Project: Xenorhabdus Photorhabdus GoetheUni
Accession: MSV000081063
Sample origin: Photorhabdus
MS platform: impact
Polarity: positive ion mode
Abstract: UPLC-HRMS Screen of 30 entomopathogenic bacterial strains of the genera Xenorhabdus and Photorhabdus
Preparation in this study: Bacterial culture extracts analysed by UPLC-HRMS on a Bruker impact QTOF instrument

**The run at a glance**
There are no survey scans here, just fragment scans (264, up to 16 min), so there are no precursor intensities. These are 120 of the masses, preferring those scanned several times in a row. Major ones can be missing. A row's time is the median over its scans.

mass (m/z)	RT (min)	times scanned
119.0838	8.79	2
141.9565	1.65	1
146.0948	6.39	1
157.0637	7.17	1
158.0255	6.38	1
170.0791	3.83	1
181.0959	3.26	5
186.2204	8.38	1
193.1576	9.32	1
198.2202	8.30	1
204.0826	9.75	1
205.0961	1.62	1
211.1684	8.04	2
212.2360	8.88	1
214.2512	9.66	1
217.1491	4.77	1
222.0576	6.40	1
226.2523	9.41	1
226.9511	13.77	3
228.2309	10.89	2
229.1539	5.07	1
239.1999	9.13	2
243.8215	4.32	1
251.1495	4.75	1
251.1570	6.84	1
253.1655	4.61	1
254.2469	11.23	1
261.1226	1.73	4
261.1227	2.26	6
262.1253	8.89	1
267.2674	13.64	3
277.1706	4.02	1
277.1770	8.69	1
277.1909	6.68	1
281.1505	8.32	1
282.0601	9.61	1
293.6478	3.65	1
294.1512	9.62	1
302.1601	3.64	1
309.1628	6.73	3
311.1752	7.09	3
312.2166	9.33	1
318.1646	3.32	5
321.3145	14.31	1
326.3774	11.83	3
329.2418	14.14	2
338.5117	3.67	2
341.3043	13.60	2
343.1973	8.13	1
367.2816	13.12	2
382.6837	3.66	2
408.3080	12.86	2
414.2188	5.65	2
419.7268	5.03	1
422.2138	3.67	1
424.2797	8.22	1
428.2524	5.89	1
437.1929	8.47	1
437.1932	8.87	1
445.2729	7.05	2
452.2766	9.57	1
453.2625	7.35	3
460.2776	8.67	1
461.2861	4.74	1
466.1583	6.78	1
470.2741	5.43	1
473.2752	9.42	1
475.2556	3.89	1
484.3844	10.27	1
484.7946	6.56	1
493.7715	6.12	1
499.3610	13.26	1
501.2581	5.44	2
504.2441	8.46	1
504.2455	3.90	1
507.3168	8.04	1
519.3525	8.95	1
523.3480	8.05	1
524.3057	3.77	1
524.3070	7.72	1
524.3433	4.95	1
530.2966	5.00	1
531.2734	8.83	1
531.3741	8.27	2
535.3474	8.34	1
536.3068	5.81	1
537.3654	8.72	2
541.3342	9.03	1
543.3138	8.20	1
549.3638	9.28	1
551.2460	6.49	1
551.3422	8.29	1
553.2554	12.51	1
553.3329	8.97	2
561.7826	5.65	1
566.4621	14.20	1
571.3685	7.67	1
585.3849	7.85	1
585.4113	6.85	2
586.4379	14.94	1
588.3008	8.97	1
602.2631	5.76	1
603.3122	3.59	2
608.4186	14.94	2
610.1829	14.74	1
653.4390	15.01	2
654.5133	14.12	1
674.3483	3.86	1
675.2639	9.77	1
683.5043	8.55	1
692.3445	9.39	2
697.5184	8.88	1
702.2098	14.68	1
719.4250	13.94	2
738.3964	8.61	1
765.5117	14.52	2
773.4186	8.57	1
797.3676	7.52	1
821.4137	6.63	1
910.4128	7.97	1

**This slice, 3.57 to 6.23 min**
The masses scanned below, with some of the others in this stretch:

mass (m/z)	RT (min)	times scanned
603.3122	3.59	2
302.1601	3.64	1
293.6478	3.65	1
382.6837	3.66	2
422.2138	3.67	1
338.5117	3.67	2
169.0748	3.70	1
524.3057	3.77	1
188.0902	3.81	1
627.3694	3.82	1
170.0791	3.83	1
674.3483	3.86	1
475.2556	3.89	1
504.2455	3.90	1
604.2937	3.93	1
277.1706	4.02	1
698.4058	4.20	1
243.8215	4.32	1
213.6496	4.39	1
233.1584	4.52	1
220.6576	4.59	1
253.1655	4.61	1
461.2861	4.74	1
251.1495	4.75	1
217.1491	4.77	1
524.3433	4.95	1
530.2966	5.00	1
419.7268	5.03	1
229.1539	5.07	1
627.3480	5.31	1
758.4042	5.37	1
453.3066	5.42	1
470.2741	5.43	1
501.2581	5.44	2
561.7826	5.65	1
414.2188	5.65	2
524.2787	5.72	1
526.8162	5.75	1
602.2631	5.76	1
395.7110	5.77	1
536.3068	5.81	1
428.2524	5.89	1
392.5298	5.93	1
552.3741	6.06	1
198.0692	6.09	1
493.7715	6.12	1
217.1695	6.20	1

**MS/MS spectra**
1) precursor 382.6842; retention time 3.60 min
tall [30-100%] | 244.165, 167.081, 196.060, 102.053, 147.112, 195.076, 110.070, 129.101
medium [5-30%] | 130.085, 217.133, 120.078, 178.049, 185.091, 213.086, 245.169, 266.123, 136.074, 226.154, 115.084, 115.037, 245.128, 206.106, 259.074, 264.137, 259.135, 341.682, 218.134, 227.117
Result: Fragments with one fitting formula: 115.084 C5H11N2O+, 102.053 C4H8NO2+.

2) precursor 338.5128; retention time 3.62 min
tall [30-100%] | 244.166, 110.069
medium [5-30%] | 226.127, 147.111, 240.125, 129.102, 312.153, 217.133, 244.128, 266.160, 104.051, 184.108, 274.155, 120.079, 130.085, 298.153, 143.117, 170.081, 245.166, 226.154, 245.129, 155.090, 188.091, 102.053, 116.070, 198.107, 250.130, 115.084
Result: Fragments with one fitting formula: 116.070 C5H10NO2+, 115.084 C5H11N2O+, 102.053 C4H8NO2+.

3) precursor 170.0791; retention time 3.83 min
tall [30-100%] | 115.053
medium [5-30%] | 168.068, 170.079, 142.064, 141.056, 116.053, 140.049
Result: [M+H]+ of C11H8N2; best candidate, uncertain: Norharman, c1ccc2c(c1)[nH]c1cnccc12. (p = 0.58) Likely class: Indoles and derivatives. What was isolated is the M+1 isotope of that ion.

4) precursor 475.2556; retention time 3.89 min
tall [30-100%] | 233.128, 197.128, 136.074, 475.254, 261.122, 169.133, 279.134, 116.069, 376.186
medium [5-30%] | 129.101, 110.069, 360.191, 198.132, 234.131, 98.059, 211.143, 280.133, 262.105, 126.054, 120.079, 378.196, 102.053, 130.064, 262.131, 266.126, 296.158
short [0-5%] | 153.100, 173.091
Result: Ion C24H35N4O6+, likely [M+H]+ of C24H34N4O6; structure open. (p = 0.97). Likely class: Polypeptides.
Fragment ions: m/z 98.059 C5H8NO+; m/z 110.069 C5H8N3+; m/z 116.069 C5H10NO2+; m/z 120.079 C8H10N+; m/z 126.054 C6H8NO2+; m/z 129.101 C6H13N2O+; m/z 130.064 C9H8N+; m/z 136.074 C8H10NO+; m/z 153.100 C8H13N2O+; m/z 169.133 C9H17N2O+; m/z 173.091 C7H13N2O3+; m/z 197.128 C10H17N2O2+; m/z 211.143 C11H19N2O2+; m/z 262.105 C14H16NO4+; m/z 266.126 C16H16N3O+; m/z 280.133 C18H18NO2+; m/z 296.158 C14H22N3O4+; m/z 378.196 C19H28N3O5+ (C5H7NO lost); m/z 475.254 precursor
Candidates for C24H34N4O6 [M+H]+, with the chance of each: CC(C)C(N)C(=O)N1CCCC1C(=O)NC(Cc1ccc(O)cc1)C(=O)N1CCCC1C(=O)O (in silico) 23%; something else 77%

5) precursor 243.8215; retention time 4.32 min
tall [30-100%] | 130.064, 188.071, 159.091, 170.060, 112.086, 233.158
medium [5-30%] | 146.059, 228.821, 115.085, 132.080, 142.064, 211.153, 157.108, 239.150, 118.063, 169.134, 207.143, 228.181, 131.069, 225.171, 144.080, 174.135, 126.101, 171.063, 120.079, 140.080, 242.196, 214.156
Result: No annotation.

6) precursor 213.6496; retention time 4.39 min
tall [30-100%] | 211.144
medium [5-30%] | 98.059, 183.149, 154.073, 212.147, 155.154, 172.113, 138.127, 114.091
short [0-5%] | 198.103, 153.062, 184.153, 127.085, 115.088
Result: Unassigned.

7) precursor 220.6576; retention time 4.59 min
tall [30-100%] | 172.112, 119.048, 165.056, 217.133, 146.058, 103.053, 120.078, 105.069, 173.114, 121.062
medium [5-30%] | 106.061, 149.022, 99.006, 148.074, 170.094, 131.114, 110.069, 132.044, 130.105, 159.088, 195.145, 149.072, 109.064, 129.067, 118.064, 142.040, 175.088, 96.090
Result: Unknown.

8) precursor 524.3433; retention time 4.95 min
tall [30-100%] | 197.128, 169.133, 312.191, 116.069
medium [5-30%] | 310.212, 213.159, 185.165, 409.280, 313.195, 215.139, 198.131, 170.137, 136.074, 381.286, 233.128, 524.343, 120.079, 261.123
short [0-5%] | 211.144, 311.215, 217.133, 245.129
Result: Ion C26H46N5O6+, likely [M+H]+ of C26H45N5O6; structure open. (p = 0.98). Likely class: Polypeptides.
Fragment ions: m/z 116.069 C5H10NO2+; m/z 120.079 C8H10N+; m/z 136.074 C8H10NO+; m/z 169.133 C9H17N2O+; m/z 185.165 C10H21N2O+; m/z 197.128 C10H17N2O2+; m/z 213.159 C11H21N2O2+; m/z 217.133 C13H17N2O+; m/z 245.129 C19H17+; m/z 310.212 C16H28N3O3+; m/z 312.191 C15H26N3O4+; m/z 524.343 precursor
Candidates for C26H45N5O6 [M+H]+, with the chance of each: CC(C)CC(NC(=O)C(N)C(C)C)C(=O)N1CCCC1C(=O)NC(C(=O)N1CCCC1C(=O)O)C(C)C 45%; CCC(C)C(NC(=O)C(N)C(C)C)C(=O)N1CCCC1C(=O)NC(C(=O)N1CCCC1C(=O)O)C(C)C (in silico) 5%; something else 50%

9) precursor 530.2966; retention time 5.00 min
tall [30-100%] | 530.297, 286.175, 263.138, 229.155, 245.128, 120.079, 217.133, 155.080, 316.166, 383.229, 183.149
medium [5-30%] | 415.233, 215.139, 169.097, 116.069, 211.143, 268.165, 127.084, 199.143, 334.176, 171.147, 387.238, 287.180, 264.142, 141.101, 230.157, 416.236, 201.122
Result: [M+H]+ of C27H39N5O6; a weak lead is CC(NC(=O)C(N)C(C)C)C(=O)N1CCCC1C(=O)NC(Cc1ccccc1)C(=O)N1CCCC1C(=O)O or something close to it. (p = 0.50). Likely class: Polypeptides. A better scan would help confirm this.
Fragment ions: m/z 116.069 C5H10NO2+; m/z 120.079 C8H10N+; m/z 141.101 C7H13N2O+; m/z 155.080 C7H11N2O2+; m/z 169.097 C8H13N2O2+; m/z 171.147 C9H19N2O+; m/z 183.149 C10H19N2O+; m/z 199.143 C10H19N2O2+; m/z 201.122 C9H17N2O3+; m/z 211.143 C11H19N2O2+; m/z 217.133 C13H17N2O+; m/z 316.166 C17H22N3O3+; m/z 530.297 precursor
Candidates for C27H39N5O6 [M+H]+, with the chance of each: CC(NC(=O)C(N)C(C)C)C(=O)N1CCCC1C(=O)NC(Cc1ccccc1)C(=O)N1CCCC1C(=O)O 32%; CC(NC(=O)C1CCCN1C(=O)C(N)Cc1ccccc1)C(=O)NC(C(=O)N1CCCC1C(=O)O)C(C)C (in silico) 3%; something else 65%

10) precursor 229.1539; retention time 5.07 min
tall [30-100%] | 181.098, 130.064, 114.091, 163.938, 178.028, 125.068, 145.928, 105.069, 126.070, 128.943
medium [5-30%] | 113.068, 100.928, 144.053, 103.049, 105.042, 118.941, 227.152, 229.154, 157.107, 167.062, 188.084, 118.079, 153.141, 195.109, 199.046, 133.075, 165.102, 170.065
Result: Ion formula probably C11H21N2O3+. Possibly formed in the source.

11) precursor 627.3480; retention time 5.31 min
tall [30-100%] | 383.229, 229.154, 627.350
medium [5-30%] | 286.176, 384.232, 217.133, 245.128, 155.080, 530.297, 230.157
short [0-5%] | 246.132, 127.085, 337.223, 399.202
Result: [M+H]+ of C32H46N6O7; probably Isoleucine, L-prolyl-phenylalanyl-prolylglycyl-prolyl-, CCC(C)C(NC(=O)C1CCCN1C(=O)CNC(=O)C1CCCN1C(=O)C(Cc1ccccc1)NC(=O)C1CCCN1)C(=O)O or a near isomer. (p = 0.71). Likely class: Polypeptides.
Fragment ions: m/z 127.085 C6H11N2O+; m/z 155.080 C7H11N2O2+; m/z 217.133 C13H17N2O+; m/z 399.202 C21H27N4O4+; m/z 530.297 C27H40N5O6+ (C5H7NO lost); m/z 627.350 precursor

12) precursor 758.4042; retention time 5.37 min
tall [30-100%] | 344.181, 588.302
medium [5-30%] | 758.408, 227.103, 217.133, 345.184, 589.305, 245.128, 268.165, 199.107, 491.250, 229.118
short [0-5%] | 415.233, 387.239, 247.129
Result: Ion C37H56N7O10+, likely [M+H]+ of C37H55N7O10; structure open. (p = 0.88). Likely class: Carboxylic acids and derivatives.
Fragment ions: m/z 199.107 C9H15N2O3+; m/z 217.133 C13H17N2O+; m/z 758.408 precursor
Candidates for C37H55N7O10 [M+H]+, with the chance of each: CC(NC(=O)C(N)C(C)C)C(=O)N1CCCC1C(=O)NC(Cc1ccccc1)C(=O)N1CCCC1C(=O)NC(CCC(=O)O)C(=O)NC(C(=O)O)C(C)C (in silico) 22%; something else 78%

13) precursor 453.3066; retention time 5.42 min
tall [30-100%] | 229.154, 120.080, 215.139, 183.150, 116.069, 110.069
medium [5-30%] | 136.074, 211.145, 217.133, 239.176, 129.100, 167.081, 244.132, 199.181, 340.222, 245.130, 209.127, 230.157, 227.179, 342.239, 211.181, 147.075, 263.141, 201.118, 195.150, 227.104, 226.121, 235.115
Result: Ion C23H41N4O5+, likely [M+H]+ of C23H40N4O5; structure open. A better scan would help confirm this. (p = 0.70).
Fragment ions: m/z 110.069 C5H8N3+; m/z 116.069 C5H10NO2+; m/z 120.080 C8H10N+; m/z 129.100 C6H13N2O+; m/z 136.074 C8H10NO+; m/z 147.075 C5H11N2O3+; m/z 167.081 C8H11N2O2+; m/z 209.127 C11H17N2O2+; m/z 211.145 C16H19+; m/z 211.181 C12H23N2O+; m/z 217.133 C13H17N2O+; m/z 226.121 C15H16NO+; m/z 227.104 C15H15O2+; m/z 227.179 C17H23+; m/z 229.154 C11H21N2O3+; m/z 235.115 C11H15N4O2+; m/z 244.132 C15H18NO2+; m/z 245.130 C19H17+

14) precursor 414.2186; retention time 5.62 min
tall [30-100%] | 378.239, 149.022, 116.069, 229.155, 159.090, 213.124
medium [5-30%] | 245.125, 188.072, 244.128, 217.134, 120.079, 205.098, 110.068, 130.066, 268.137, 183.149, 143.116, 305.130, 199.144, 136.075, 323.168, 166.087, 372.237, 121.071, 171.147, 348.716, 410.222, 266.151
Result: Losses from the precursor: HCl to 378.239. Fragments with one fitting formula: 116.069 C5H10NO2+.

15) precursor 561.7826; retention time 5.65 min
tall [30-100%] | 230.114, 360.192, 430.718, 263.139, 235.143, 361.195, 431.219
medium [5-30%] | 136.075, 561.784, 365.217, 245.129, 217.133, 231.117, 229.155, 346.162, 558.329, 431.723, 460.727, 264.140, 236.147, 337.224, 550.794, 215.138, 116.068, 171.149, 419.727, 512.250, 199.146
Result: Fragments with one fitting formula: 171.149 C9H19N2O+, 116.068 C5H10NO2+.

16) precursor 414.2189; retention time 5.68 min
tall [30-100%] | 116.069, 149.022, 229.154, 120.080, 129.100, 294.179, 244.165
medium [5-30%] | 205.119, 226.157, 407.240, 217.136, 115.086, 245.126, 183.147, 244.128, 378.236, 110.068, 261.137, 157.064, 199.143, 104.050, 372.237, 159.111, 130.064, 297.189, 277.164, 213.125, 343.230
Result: Fragments with one fitting formula: 130.064 C9H8N+, 116.069 C5H10NO2+, 115.086 C5H11N2O+. Candidate ion formulas, none certain: C23H32N3O2S+ 0.20.

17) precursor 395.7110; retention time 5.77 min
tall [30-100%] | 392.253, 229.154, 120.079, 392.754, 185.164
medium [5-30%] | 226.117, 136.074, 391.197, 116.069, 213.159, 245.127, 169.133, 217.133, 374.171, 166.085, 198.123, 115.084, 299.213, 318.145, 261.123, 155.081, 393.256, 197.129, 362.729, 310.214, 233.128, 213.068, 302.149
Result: Fragments with one fitting formula: 116.069 C5H10NO2+, 115.084 C5H11N2O+.

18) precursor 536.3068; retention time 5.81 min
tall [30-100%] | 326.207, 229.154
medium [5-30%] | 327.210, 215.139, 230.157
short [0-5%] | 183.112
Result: Ion C26H42N5O7+, likely [M+H]+ of C26H41N5O7; structure open. (p = 1.00). Likely class: Polypeptides.
Fragment ions: m/z 183.112 C9H15N2O2+
Candidates for C26H41N5O7 [M+H]+, with the chance of each: CCC(C)C(NC(=O)C1CCCN1C(=O)C1CCCN1C(=O)C(NC(=O)C1CCC(=O)N1)C(C)C)C(=O)O (in silico) 10%; CC(C)CC(NC(=O)C1CCCN1C(=O)C1CCCN1C(=O)C(NC(=O)C1CCC(=O)N1)C(C)C)C(=O)O (in silico) 6%; something else 84%

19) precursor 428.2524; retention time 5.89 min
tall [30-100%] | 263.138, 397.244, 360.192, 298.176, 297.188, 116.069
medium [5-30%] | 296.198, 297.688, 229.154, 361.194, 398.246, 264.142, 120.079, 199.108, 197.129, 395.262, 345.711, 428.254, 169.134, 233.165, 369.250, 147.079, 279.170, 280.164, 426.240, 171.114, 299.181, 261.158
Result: Ion formula probably C19H34N5O6+. The call may need more than this one scan. (p = 0.69).
Fragment ions: m/z 116.069 C5H10NO2+; m/z 120.079 C8H10N+; m/z 147.079 C10H11O+; m/z 169.134 C9H17N2O+; m/z 171.114 C13H15+; m/z 233.165 C14H21N2O+; m/z 261.158 C15H21N2O2+; m/z 263.138 C14H19N2O3+; m/z 280.164 C14H22N3O3+; m/z 297.188 C14H25N4O3+

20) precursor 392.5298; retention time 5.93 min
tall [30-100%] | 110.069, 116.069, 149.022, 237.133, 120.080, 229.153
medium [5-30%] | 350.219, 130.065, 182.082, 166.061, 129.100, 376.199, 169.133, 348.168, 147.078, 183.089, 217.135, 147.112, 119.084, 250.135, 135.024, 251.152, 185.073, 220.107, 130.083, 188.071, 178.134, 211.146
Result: Fragments with one fitting formula: 120.080 C8H10N+, 116.069 C5H10NO2+. Commonly read as 120.080 (phenylalanine immonium), though other structures fit.

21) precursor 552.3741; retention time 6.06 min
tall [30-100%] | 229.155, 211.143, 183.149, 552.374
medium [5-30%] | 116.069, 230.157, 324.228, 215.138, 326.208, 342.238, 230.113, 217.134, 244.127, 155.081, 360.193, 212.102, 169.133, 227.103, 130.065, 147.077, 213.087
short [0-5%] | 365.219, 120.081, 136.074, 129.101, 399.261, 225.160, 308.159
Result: Ion C28H50N5O6+, likely [M+H]+ of C28H49N5O6; structure open. (p = 0.84).
Fragment ions: m/z 116.069 C5H10NO2+; m/z 120.081 C8H10N+; m/z 129.101 C6H13N2O+; m/z 130.065 C9H8N+; m/z 136.074 C8H10NO+; m/z 155.081 C7H11N2O2+; m/z 169.133 C9H17N2O+; m/z 183.149 C10H19N2O+; m/z 211.143 C11H19N2O2+; m/z 212.102 C9H14N3O3+; m/z 215.138 C10H19N2O3+; m/z 244.127 C10H18N3O4+; m/z 308.159 C15H22N3O4+; m/z 324.228 C17H30N3O3+; m/z 326.208 C16H28N3O4+; m/z 365.219 C18H29N4O4+; m/z 552.374 precursor
Candidates for C28H49N5O6 [M+H]+, with the chance of each: CCC(C)C(N)C(=O)N1CCCC1C(=O)NC(C(=O)N1CCCC1C(=O)NC(C(=O)O)C(C)CC)C(C)CC (in silico) 15%; CC(C)CC(N)C(=O)N1CCCC1C(=O)NC(CC(C)C)C(=O)N1CCCC1C(=O)NC(CC(C)C)C(=O)O 5%; something else 80%

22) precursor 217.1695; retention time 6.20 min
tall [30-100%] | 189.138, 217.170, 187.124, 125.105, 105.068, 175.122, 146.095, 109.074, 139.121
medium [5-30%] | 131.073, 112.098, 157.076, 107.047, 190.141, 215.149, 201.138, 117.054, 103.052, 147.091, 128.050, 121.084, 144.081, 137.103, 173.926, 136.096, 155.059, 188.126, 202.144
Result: Losses from the precursor: C2H4 to 189.138, C3H6 to 175.122, C6H6 to 139.121. Fragments with one fitting formula: 146.095 C10H12N+.

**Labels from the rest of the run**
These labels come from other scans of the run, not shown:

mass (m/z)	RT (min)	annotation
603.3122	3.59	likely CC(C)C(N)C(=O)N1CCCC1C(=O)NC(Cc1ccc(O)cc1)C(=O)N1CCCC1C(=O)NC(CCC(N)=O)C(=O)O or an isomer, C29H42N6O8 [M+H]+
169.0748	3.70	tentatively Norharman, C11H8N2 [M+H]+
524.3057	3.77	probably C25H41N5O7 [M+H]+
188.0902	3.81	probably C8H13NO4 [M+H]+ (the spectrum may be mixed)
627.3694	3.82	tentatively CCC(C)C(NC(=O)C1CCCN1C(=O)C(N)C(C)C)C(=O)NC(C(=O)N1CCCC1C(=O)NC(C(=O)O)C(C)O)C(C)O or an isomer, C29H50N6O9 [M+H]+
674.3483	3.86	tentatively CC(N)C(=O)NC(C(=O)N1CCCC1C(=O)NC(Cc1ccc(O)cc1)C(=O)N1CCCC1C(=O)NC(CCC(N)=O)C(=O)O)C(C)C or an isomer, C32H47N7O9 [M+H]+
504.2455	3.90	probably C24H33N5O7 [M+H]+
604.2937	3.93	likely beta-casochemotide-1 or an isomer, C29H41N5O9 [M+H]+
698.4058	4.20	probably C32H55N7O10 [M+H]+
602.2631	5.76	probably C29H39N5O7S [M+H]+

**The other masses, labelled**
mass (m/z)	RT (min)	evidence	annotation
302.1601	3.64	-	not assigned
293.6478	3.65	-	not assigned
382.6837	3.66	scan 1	not assigned
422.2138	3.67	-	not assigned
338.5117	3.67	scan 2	not assigned
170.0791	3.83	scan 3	perhaps an isotope peak of C11H9N2+
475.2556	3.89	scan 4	probably C24H34N4O6 [M+H]+
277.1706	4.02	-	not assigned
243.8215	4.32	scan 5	not assigned
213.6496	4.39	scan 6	not assigned
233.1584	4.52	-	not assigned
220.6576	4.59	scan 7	not assigned
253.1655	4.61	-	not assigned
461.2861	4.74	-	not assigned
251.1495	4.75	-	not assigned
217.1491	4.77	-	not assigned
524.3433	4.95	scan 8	probably C26H45N5O6 [M+H]+
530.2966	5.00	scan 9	tentatively CC(NC(=O)C(N)C(C)C)C(=O)N1CCCC1C(=O)NC(Cc1ccccc1)C(=O)N1CCCC1C(=O)O or an isomer, C27H39N5O6 [M+H]+
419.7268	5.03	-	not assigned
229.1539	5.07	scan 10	tentatively C11H21N2O3+
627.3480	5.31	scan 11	likely Isoleucine, L-prolyl-phenylalanyl-prolylglycyl-prolyl- or an isomer, C32H46N6O7 [M+H]+
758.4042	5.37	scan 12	probably C37H55N7O10 [M+H]+
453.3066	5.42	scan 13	probably C23H40N4O5 [M+H]+
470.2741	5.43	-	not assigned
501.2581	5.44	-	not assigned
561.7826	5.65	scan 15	not assigned
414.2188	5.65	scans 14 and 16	not assigned
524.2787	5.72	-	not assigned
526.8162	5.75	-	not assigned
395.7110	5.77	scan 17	not assigned
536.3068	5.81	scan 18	probably C26H41N5O7 [M+H]+
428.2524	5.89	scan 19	tentatively C19H34N5O6+
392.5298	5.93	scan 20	not assigned
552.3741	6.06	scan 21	probably C28H49N5O6 [M+H]+
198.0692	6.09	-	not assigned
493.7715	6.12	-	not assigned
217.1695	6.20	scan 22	not assigned